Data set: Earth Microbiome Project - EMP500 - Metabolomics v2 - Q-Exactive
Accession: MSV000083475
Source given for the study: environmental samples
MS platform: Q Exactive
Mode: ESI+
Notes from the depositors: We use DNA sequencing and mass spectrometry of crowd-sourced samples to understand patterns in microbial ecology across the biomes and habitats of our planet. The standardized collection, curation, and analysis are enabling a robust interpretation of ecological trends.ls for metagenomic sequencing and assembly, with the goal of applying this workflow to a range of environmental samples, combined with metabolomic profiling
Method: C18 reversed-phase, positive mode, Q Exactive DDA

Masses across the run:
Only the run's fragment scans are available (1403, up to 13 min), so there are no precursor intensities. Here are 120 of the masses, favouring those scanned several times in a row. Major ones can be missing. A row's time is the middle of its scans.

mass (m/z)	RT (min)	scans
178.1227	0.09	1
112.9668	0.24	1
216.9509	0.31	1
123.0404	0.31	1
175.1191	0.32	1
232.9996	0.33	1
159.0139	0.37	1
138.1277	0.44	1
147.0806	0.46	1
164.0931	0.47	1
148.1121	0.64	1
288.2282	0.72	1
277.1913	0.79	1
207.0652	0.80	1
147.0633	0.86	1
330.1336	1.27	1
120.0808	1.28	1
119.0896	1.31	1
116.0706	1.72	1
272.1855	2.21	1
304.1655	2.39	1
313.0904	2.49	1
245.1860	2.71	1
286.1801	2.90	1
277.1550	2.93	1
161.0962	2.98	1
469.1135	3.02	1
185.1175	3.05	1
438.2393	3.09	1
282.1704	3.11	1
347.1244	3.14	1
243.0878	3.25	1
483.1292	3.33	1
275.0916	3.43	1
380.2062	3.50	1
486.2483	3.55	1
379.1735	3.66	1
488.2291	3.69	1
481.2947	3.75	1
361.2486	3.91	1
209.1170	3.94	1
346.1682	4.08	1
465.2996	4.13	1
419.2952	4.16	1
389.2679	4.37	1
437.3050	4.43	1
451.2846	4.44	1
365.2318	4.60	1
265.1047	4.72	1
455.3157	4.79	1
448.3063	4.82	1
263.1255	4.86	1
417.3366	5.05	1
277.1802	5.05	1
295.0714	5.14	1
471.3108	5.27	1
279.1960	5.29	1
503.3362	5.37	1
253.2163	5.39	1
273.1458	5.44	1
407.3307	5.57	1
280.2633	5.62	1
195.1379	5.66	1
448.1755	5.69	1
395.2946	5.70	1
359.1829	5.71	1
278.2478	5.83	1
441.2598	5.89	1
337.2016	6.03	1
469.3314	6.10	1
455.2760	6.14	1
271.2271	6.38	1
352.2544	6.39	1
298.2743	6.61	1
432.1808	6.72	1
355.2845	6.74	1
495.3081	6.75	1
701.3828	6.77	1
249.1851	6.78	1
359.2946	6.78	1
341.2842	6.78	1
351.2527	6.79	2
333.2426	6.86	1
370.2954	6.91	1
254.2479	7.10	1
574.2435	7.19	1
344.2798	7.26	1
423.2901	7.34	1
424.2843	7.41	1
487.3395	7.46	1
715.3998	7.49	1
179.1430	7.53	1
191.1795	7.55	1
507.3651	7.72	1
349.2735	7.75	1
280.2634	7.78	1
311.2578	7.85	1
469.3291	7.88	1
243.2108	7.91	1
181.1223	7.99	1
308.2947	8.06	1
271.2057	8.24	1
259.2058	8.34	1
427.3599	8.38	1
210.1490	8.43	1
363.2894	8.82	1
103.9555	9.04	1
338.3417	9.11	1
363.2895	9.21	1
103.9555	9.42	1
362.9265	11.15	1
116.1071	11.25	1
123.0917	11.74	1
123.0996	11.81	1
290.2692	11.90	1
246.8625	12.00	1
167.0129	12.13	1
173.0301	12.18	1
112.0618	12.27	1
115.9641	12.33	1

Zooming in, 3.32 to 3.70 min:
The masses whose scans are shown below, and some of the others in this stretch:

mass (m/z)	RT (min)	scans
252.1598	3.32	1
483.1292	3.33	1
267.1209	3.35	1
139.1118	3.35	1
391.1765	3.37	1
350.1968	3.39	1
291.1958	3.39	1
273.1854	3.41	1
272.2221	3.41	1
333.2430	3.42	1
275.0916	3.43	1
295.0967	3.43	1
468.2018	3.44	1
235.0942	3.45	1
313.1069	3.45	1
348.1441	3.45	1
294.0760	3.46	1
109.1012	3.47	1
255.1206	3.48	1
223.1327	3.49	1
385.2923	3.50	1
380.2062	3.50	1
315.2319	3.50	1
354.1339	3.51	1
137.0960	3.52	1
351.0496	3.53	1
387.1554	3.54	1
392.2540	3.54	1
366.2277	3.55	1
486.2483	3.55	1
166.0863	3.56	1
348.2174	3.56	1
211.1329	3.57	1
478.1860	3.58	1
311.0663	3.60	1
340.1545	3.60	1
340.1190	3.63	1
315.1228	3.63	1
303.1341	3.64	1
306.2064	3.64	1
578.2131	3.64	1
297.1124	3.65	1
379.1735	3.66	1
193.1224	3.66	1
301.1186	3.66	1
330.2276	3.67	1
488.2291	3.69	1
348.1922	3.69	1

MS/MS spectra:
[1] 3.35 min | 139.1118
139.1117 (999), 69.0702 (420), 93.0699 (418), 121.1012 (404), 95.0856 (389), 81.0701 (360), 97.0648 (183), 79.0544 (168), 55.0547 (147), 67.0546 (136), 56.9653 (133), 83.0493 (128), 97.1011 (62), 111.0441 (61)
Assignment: Level 3: related to the [M+H-2H2O]+ ion of 10-Hydroxydecanoic acid, O=C(O)CCCCCCCCCO, with -CH2 (-14.0157 Da). That gives C9H15O+. The link is tentative.
Assigned peaks: 55.0547: C4H7+ (C5H8O lost); 67.0546: C5H7+ (C4H8O lost); 69.0702: C5H9+ (C4H6O lost); 79.0544: C6H7+ (C3H8O lost); 81.0701: C6H9+ (C3H6O lost); 83.0493: C5H7O+ (C4H8 lost); 93.0699: C7H9+ (C2H6O lost); 95.0856: C7H11+ (C2H4O lost); 97.0648: C6H9O+ (C3H6 lost); 97.1011: C7H13+ (C2H2O lost); 139.1117: precursor

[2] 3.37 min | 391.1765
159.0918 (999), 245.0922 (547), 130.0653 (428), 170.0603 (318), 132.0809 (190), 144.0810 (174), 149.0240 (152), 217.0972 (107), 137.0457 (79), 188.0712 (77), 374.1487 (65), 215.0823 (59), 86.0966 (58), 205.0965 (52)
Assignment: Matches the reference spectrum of H-trp-trp-oh. Formula C22H22N4O3, ion [M+H]+, structure O=C(NC(Cc1c[nH]c2ccccc12)C(=O)O)C(N)Cc1c[nH]c2ccccc12. Belongs to Organic acids and derivatives / Carboxylic acids and derivatives.
Assigned peaks: 86.0966: C5H12N+; 130.0653: C9H8N+ indolylmethyl (quinolinium); 132.0809: C9H10N+; 144.0810: C10H10N+; 149.0240: C8H5O3+; 159.0918: C10H11N2+ tryptophan immonium; 170.0603: C11H8NO+; 188.0712: C11H10NO2+; 205.0965: C11H13N2O2+; 215.0823: C12H11N2O2+; 217.0972: C12H13N2O2+; 245.0922: C13H13N2O3+

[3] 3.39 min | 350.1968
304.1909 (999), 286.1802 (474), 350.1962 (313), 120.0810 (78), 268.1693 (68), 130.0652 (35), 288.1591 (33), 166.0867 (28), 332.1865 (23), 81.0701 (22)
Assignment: C19H28NO5+; most likely C19H27NO5 as [M+H]+. No structure assigned. (p = 0.91). Class: Carboxylic acids and derivatives.
Assigned peaks: 120.0810: C8H10N+; 268.1693: C18H22NO+; 286.1802: C18H24NO2+ (CH2O2 + H2O lost); 304.1909: C18H26NO3+ (CH2O2 lost); 350.1962: precursor

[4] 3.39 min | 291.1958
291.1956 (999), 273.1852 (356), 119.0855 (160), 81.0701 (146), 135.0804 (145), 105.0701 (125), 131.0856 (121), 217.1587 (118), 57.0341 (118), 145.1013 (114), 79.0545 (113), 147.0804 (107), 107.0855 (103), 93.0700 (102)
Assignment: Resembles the [M+H-2H2O]+ spectrum of FA 18:2;O3 (m/z 293.2111); the precursor differs by -H2. That gives C18H27O3+. The scaffold is a hypothesis.
Assigned peaks: 79.0545: C6H7+; 81.0701: C6H9+; 93.0700: C7H9+; 105.0701: C8H9+; 107.0855: C8H11+; 119.0855: C9H11+; 135.0804: C9H11O+; 147.0804: C10H11O+; 273.1852: C18H25O2+ (H2O lost); 291.1956: precursor

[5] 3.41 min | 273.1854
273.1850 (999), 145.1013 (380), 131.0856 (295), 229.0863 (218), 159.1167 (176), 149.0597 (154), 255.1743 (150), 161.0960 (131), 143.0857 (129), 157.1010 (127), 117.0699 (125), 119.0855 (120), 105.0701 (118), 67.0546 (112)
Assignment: Composition C18H25O2+; not identified further. (p = 0.99).
Assigned peaks: 67.0546: C5H7+; 105.0701: C8H9+; 117.0699: C9H9+; 119.0855: C9H11+; 143.0857: C11H11+; 149.0597: C9H9O2+; 157.1010: C12H13+; 159.1167: C12H15+; 161.0960: C11H13O+; 255.1743: C18H23O+ (H2O lost); 273.1850: precursor

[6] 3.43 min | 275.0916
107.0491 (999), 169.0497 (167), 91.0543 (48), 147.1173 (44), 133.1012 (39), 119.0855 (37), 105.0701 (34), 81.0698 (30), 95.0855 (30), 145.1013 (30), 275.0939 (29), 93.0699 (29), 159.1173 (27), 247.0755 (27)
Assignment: C15H15O5+; most likely C15H14O5 as [M+H]+. No structure assigned. (p = 0.92).
Assigned peaks: 91.0543: C7H7+; 107.0491: C7H7O+; 169.0497: C8H9O4+; 275.0939: precursor

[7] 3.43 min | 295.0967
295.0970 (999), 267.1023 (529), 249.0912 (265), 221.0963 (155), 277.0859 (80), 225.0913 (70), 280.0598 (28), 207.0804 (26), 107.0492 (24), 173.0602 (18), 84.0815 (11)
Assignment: Composition C18H15O4+; not identified further. (p = 1.00).
Assigned peaks: 107.0492: C7H7O+; 207.0804: C15H11O+ (C3H4O3 lost); 221.0963: C16H13O+ (C2H2O3 lost); 225.0913: C15H13O2+ (C3H2O2 lost); 249.0912: C17H13O2+ (CH2O2 lost); 267.1023: C17H15O3+ (CO lost); 277.0859: C18H13O3+ (H2O lost); 295.0970: precursor

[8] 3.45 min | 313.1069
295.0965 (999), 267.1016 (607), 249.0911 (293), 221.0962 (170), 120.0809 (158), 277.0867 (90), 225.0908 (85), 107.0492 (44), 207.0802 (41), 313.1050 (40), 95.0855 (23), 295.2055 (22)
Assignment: Formula only (level 4): ion C18H17O5+; adduct uncertain.
Assigned peaks: 107.0492: C7H7O+; 207.0802: C15H11O+; 221.0962: C16H13O+ (C2H4O4 lost); 225.0908: C15H13O2+ (C3H4O3 lost); 249.0911: C17H13O2+ (CH2O2 + H2O lost); 267.1016: C17H15O3+ (CH2O2 lost); 277.0867: C18H13O3+ (2 H2O lost); 295.0965: C18H15O4+ (H2O lost); 313.1050: precursor

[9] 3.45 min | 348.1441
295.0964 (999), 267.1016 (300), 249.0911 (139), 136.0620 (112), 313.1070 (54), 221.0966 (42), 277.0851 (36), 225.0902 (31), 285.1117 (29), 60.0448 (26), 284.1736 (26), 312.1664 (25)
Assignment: C18H22NO6+; most likely C18H18O6 as [M+NH4]+. No structure assigned. (p = 0.96).
Structure candidates for C18H18O6 [M+NH4]+, most likely first: O=C(O)CCc1ccc(O)c(-c2cc(CCC(=O)O)ccc2O)c1, p=9%; 2,2-bis(3-hydroxyphenyl)hexanedioic acid, O=C(O)CCCC(C(=O)O)(c1cccc(O)c1)c1cccc(O)c1, p=4%; O=C(O)CCc1cccc(O)c1-c1c(O)cccc1CCC(=O)O (in silico), p=3%; other, p=84%
Assigned peaks: 221.0966: C16H13O+; 249.0911: C17H13O2+; 267.1016: C17H15O3+; 295.0964: C18H15O4+ (2 H2O + NH3 lost); 313.1070: C18H17O5+ (H2O + NH3 lost)

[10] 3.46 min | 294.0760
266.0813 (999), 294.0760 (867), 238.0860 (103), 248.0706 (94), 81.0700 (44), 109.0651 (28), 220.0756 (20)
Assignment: Composition C17H12NO4+; not identified further. (p = 0.99).
Assigned peaks: 238.0860: C15H12NO2+ (C2O2 lost); 248.0706: C16H10NO2+ (CH2O2 lost); 266.0813: C16H12NO3+ (CO lost); 294.0760: precursor

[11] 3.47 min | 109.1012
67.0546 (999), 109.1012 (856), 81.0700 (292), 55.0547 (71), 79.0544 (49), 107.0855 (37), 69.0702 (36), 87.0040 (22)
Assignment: Composition C8H13+; not identified further. (p = 1.00).
Assigned peaks: 55.0547: C4H7+ (C4H6 lost); 67.0546: C5H7+ (C3H6 lost); 79.0544: C6H7+ (C2H6 lost); 81.0700: C6H9+ (C2H4 lost); 109.1012: precursor

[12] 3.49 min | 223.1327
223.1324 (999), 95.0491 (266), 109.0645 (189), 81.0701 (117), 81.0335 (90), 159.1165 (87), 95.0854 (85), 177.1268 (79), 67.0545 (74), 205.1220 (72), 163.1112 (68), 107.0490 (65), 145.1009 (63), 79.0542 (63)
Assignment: Composition C13H19O3+; not identified further. (p = 1.00).
Assigned peaks: 67.0545: C5H7+; 79.0542: C6H7+; 81.0335: C5H5O+; 81.0701: C6H9+; 95.0491: C6H7O+; 95.0854: C7H11+; 107.0490: C7H7O+; 109.0645: C7H9O+; 159.1165: C12H15+ (CH2O2 + H2O lost); 163.1112: C11H15O+ (C2H4O2 lost); 177.1268: C12H17O+ (CH2O2 lost); 205.1220: C13H17O2+ (H2O lost); 223.1324: precursor

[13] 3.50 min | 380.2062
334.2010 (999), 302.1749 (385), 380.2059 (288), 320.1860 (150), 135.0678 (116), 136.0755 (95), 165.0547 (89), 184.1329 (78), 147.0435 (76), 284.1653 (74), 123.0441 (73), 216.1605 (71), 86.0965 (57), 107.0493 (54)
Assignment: Tentative composition C20H30NO6+. (p = 0.74).
Assigned peaks: 86.0965: C5H12N+; 107.0493: C7H7O+; 123.0441: C7H7O2+; 135.0678: C8H9NO+•; 136.0755: C8H10NO+; 147.0435: C9H7O2+; 165.0547: C9H9O3+; 184.1329: C10H18NO2+; 284.1653: C18H22NO2+; 302.1749: C18H24NO3+ (C2H6O3 lost); 320.1860: C18H26NO4+ (C2H4O2 lost); 334.2010: C19H28NO4+ (CH2O2 lost); 380.2059: precursor

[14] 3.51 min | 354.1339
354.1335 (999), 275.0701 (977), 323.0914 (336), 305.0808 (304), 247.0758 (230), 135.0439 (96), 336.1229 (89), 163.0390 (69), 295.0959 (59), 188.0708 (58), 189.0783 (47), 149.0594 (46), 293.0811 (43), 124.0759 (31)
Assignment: Chelidonine, C20H19NO5, [M+H]+, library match (level 2). SMILES CN1Cc2c(ccc3c2OCO3)C2C(O)Cc3cc4c(cc3C21)OCO4. (Alkaloids and derivatives > Benzophenanthridine alkaloids).
Assigned peaks: 135.0439: C8H7O2+ methylenedioxybenzyl or methoxybenzoyl; 163.0390: C9H7O3+; 188.0708: C11H10NO2+; 247.0758: C17H11O2+; 275.0701: C18H11O3+; 293.0811: C18H13O4+ (C2H7NO lost); 295.0959: C18H15O4+ (C2H5NO lost); 305.0808: C19H13O4+; 323.0914: C19H15O5+ (CH5N lost); 336.1229: C20H18NO4+ (H2O lost); 354.1335: precursor

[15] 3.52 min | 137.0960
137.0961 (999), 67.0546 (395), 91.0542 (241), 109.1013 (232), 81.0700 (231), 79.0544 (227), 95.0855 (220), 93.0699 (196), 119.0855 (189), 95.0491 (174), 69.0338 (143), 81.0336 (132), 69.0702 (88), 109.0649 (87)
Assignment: Composition C9H13O+; not identified further. (p = 1.00).
Assigned peaks: 67.0546: C5H7+ (C4H6O lost); 69.0338: C4H5O+ (C5H8 lost); 69.0702: C5H9+ (C4H4O lost); 79.0544: C6H7+ (C3H6O lost); 81.0336: C5H5O+ (C4H8 lost); 81.0700: C6H9+ (C3H4O lost); 91.0542: C7H7+ (C2H6O lost); 93.0699: C7H9+ (C2H4O lost); 95.0491: C6H7O+ (C3H6 lost); 95.0855: C7H11+ (C2H2O lost); 109.0649: C7H9O+ (C2H4 lost); 109.1013: C8H13+ (CO lost); 119.0855: C9H11+ (H2O lost); 137.0961: precursor

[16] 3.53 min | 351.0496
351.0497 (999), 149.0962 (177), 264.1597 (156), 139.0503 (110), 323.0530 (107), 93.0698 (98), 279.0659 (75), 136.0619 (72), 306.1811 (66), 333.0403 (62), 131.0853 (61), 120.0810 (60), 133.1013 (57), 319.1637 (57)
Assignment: By mass alone: 149.0962 C10H13O+, 139.0503 C6H7N2O2+, 136.0619 C5H6N5+, 120.0810 C8H10N+, 93.0698 C7H9+. Possible markers: 136.0619 (protonated adenine), 120.0810 (phenylalanine immonium).

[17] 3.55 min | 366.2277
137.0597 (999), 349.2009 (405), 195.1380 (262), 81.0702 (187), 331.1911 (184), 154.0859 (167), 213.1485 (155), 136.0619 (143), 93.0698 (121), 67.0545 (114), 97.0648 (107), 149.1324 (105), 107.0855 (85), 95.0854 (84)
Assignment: C20H32NO5+; most likely C20H28O5 as [M+NH4]+. No structure assigned. (p = 0.78).
Assigned peaks: 67.0545: C5H7+; 81.0702: C6H9+; 93.0698: C7H9+; 95.0854: C7H11+; 97.0648: C6H9O+; 107.0855: C8H11+; 137.0597: C8H9O2+; 149.1324: C11H17+; 154.0859: C8H12NO2+; 195.1380: C12H19O2+; 213.1485: C12H21O3+; 331.1911: C20H27O4+ (H2O + NH3 lost); 349.2009: C20H29O5+ (NH3 lost)

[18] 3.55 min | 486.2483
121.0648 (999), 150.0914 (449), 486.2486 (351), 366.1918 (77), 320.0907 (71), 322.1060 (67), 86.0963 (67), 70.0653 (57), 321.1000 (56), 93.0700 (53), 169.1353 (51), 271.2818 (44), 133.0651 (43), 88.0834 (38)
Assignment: By mass alone: 150.0914 C9H12NO+, 121.0648 C8H9O+, 93.0700 C7H9+, 86.0963 C5H12N+, 70.0653 C4H8N+.

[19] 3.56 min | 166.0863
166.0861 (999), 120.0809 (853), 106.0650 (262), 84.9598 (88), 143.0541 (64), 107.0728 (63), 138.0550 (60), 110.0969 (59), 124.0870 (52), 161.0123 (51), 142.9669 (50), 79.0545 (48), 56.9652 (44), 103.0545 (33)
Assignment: C9H12NO2+; most likely C9H11NO2 as [M+H]+. No structure assigned. (p = 0.95).
Structure candidates for C9H11NO2 [M+H]+, most likely first: 3-(3-aminophenyl)propanoic acid, Nc1cccc(CCC(=O)O)c1, p=41%; 3-(4-Aminophenyl)propionic acid, Nc1ccc(CCC(=O)O)cc1, p=4%; other, p=55%
Assigned peaks: 79.0545: C6H7+ (C3H5NO2 lost); 106.0650: C7H8N+ (C2H4O2 lost); 110.0969: C7H12N+ (C2O2 lost); 120.0809: C8H10N+ (CH2O2 lost); 138.0550: C7H8NO2+ (C2H4 lost); 166.0861: precursor

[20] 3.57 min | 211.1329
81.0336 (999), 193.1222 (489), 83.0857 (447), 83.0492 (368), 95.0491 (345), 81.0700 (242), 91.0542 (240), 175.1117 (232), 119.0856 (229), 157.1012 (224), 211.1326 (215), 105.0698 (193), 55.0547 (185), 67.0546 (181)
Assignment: Composition C12H19O3+; not identified further. (p = 1.00).
Assigned peaks: 55.0547: C4H7+; 67.0546: C5H7+; 81.0336: C5H5O+; 81.0700: C6H9+; 83.0492: C5H7O+; 83.0857: C6H11+; 91.0542: C7H7+; 95.0491: C6H7O+; 105.0698: C8H9+; 119.0856: C9H11+ (C3H8O3 lost); 157.1012: C12H13+ (3 H2O lost); 175.1117: C12H15O+ (2 H2O lost); 193.1222: C12H17O2+ (H2O lost); 211.1326: precursor

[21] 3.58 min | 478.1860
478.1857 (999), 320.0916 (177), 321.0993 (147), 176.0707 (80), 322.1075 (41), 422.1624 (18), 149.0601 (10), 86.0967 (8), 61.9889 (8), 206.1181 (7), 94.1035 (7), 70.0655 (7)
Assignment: Formula only (level 4): C27H27NO7, [M+H]+.
Assigned peaks: 86.0967: C5H12N+; 149.0601: C9H9O2+; 176.0707: C10H10NO2+; 320.0916: C19H14NO4+; 321.0993: C19H15NO4+•; 322.1075: C19H16NO4+; 478.1857: precursor

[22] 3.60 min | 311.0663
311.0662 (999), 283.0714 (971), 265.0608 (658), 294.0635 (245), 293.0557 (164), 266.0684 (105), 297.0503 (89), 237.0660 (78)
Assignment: C16H11N2O5+; most likely C16H10N2O5 as [M+H]+. No structure assigned. (p = 0.84).
Assigned peaks: 237.0660: C14H9N2O2+ (C2H2O3 lost); 265.0608: C15H9N2O3+ (CH2O2 lost); 266.0684: C15H10N2O3+•; 283.0714: C15H11N2O4+ (CO lost); 293.0557: C16H9N2O4+ (H2O lost); 294.0635: C16H10N2O4+•; 297.0503: C15H9N2O5+ (CH2 lost); 311.0662: precursor

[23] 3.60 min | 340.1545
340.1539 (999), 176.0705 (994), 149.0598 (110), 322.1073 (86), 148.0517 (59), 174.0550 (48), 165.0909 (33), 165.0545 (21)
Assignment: C20H22NO4+; most likely C20H21NO4 as [M+H]+. No structure assigned. (p = 0.89).
Structure candidates for C20H21NO4 [M+H]+, most likely first: Canadine, COc1ccc2c(c1OC)CN1CCc3cc4c(cc3C1C2)OCO4, p=26%; other, p=74%
Assigned peaks: 149.0598: C9H9O2+; 174.0550: C10H8NO2+; 176.0705: C10H10NO2+; 340.1539: precursor

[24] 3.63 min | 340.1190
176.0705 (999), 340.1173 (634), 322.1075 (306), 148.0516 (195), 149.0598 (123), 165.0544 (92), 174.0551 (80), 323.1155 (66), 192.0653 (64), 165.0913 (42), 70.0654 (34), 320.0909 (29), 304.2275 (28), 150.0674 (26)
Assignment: Tentative composition C19H18NO5+. (p = 0.52).
Assigned peaks: 148.0516: C9H8O2+•; 149.0598: C9H9O2+; 165.0544: C9H9O3+; 165.0913: C10H13O2+; 174.0551: C10H8NO2+; 176.0705: C10H10NO2+; 192.0653: C10H10NO3+; 322.1075: C19H16NO4+ (H2O lost); 340.1173: precursor

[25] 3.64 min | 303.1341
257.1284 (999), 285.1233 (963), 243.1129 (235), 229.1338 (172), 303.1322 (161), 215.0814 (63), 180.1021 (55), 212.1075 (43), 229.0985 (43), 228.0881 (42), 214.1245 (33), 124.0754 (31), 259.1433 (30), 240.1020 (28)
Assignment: C16H19N2O4+; most likely C16H18N2O4 as [M+H]+. No structure assigned. (p = 0.96).
Structure candidates for C16H18N2O4 [M+H]+, most likely first: C=CC1=C(C)C(=CC2=C(C)C(CCC(=O)O)C(=O)N2)NC1=O, p=38%; C=CC1=C(C)C(=O)NC1=CC1=C(C)C(CCC(=O)O)C(=O)N1, p=35%; other, p=27%
Assigned peaks: 180.1021: C10H14NO2+; 212.1075: C14H14NO+ (C2H5NO3 lost); 215.0814: C12H11N2O2+ (C4H8O2 lost); 229.1338: C14H17N2O+ (C2H2O3 lost); 243.1129: C14H15N2O2+ (C2H4O2 lost); 257.1284: C15H17N2O2+ (CH2O2 lost); 285.1233: C16H17N2O3+ (H2O lost); 303.1322: precursor

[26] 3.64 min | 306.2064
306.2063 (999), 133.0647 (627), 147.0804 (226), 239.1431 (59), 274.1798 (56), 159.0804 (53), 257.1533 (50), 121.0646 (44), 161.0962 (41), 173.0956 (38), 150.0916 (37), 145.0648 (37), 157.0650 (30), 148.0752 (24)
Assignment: Composition C18H28NO3+; not identified further. (p = 1.00).
Assigned peaks: 121.0646: C8H9O+; 133.0647: C9H9O+; 145.0648: C10H9O+; 147.0804: C10H11O+; 150.0916: C9H12NO+; 157.0650: C11H9O+; 159.0804: C11H11O+; 161.0962: C11H13O+; 173.0956: C12H13O+; 239.1431: C17H19O+; 257.1533: C17H21O2+; 274.1798: C17H24NO2+ (CH4O lost); 306.2063: precursor

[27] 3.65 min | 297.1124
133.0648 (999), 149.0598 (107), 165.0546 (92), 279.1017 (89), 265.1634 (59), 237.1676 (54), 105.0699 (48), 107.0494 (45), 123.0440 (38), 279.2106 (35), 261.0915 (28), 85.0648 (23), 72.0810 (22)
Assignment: Level 3: related to the [M+H-H2O]+ ion of Enterolactone, O=C1OCC(Cc2cccc(O)c2)C1Cc1cccc(O)c1, with +O (+15.9949 Da). Ion formula C18H17O4+. The scaffold is a hypothesis.
Assigned peaks: 105.0699: C8H9+; 107.0494: C7H7O+; 123.0440: C7H7O2+; 133.0648: C9H9O+; 149.0598: C9H9O2+; 165.0546: C9H9O3+; 261.0915: C18H13O2+ (2 H2O lost); 279.1017: C18H15O3+ (H2O lost)

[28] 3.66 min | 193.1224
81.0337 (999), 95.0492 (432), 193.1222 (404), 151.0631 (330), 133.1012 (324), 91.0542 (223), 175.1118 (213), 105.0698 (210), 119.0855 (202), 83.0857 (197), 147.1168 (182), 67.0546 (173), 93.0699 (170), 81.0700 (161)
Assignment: Composition C12H17O2+; not identified further. (p = 1.00).
Assigned peaks: 67.0546: C5H7+; 81.0337: C5H5O+; 81.0700: C6H9+; 83.0857: C6H11+; 91.0542: C7H7+; 93.0699: C7H9+; 95.0492: C6H7O+ (C6H10O lost); 105.0698: C8H9+ (C4H8O2 lost); 119.0855: C9H11+ (C3H6O2 lost); 175.1118: C12H15O+ (H2O lost); 193.1222: precursor

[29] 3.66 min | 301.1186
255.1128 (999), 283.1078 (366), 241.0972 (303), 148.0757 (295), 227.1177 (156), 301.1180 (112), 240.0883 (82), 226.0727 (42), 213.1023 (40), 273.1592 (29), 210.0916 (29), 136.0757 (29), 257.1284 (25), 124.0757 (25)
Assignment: C16H17N2O4+; most likely C16H16N2O4 as [M+H]+. No structure assigned. (p = 0.84).
Structure candidates for C16H16N2O4 [M+H]+, most likely first: C=CC1=C(C)C(=CC2=C(C)C(=CCC(=O)O)C(=O)N2)NC1=O (in silico), p=5%; C=CC1=C(C)C(=O)NC1=CC1=C(C)C(=CCC(=O)O)C(=O)N1 (in silico), p=5%; other, p=90%
Assigned peaks: 148.0757: C9H10NO+; 227.1177: C14H15N2O+ (C2H2O3 lost); 241.0972: C14H13N2O2+ (C2H4O2 lost); 255.1128: C15H15N2O2+ (CH2O2 lost); 283.1078: C16H15N2O3+ (H2O lost); 301.1180: precursor

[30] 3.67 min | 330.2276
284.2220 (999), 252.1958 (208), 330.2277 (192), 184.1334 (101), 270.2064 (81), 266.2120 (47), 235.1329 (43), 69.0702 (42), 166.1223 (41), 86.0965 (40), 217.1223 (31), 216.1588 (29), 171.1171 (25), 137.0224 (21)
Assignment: C17H32NO5+; most likely C17H31NO5 as [M+H]+. No structure assigned. (p = 0.96).
Assigned peaks: 69.0702: C5H9+; 86.0965: C5H12N+; 166.1223: C10H16NO+; 184.1334: C10H18NO2+; 235.1329: C14H19O3+; 252.1958: C15H26NO2+ (C2H6O3 lost); 266.2120: C16H28NO2+ (CH2O2 + H2O lost); 270.2064: C15H28NO3+ (C2H4O2 lost); 284.2220: C16H30NO3+ (CH2O2 lost); 330.2277: precursor

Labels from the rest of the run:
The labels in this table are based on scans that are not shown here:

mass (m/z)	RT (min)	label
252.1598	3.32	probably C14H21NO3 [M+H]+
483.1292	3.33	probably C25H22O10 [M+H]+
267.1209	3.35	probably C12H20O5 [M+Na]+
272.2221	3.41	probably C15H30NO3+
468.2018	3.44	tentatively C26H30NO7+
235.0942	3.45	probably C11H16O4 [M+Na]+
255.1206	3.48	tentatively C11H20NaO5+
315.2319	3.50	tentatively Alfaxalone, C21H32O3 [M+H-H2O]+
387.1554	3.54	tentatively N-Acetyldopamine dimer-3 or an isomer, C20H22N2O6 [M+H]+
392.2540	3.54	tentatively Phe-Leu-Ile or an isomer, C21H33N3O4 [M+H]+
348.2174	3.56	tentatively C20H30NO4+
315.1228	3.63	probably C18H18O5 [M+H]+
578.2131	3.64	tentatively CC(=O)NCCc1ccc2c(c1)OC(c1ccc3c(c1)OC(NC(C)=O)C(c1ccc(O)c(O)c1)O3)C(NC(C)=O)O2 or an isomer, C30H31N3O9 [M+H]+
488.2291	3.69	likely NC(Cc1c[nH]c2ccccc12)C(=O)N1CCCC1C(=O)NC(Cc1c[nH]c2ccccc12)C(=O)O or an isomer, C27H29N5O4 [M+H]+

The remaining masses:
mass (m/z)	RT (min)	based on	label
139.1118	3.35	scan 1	C9H15O+
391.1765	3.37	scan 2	putatively H-trp-trp-oh, C22H22N4O3 [M+H]+
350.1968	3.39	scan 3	probably C19H27NO5 [M+H]+
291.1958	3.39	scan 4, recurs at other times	C18H27O3+ (perhaps background, or a peak's tail)
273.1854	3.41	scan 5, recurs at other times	C18H25O2+ (perhaps background, or a peak's tail)
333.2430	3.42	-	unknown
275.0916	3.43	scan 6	probably C15H14O5 [M+H]+
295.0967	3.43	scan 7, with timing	probably [M+H-2H2O]+ of the molecule that gives 348.1441 (C18H18O6)
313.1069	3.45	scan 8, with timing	probably [M+H-H2O]+ of the molecule that gives 348.1441 (C18H18O6)
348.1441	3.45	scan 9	probably C18H18O6 [M+NH4]+
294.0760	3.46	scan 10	C17H12NO4+
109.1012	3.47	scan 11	C8H13+
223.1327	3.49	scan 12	C13H19O3+
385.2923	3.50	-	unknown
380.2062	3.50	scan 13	tentatively C20H30NO6+
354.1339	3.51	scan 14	putatively Chelidonine, C20H19NO5 [M+H]+
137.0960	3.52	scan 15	C9H13O+
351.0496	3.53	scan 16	unknown
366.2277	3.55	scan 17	probably C20H28O5 [M+NH4]+
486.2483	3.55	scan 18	unknown
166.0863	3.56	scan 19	probably C9H11NO2 [M+H]+
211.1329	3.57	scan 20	C12H19O3+
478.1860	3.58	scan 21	probably C27H27NO7 [M+H]+
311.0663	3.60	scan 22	probably C16H10N2O5 [M+H]+
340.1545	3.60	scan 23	probably C20H21NO4 [M+H]+
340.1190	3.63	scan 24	tentatively C19H18NO5+
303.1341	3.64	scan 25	probably C16H18N2O4 [M+H]+
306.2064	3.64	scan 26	C18H28NO3+
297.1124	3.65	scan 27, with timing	probably [M+H-H2O]+ of the molecule that gives 315.1228 (C18H18O5)
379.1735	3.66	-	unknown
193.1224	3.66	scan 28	C12H17O2+
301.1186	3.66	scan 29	probably C16H16N2O4 [M+H]+
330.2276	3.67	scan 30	probably C17H31NO5 [M+H]+
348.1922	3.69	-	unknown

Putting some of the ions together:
- At 3.45 min, 3 masses probably come from one molecule, C18H18O6: 348.1441 [M+NH4]+, 313.1069 [M+H-H2O]+ and 295.0967 [M+H-2H2O]+.
- At 3.63 min, 2 masses probably come from one molecule, C18H18O5: 315.1228 [M+H]+ and 297.1124 [M+H-H2O]+.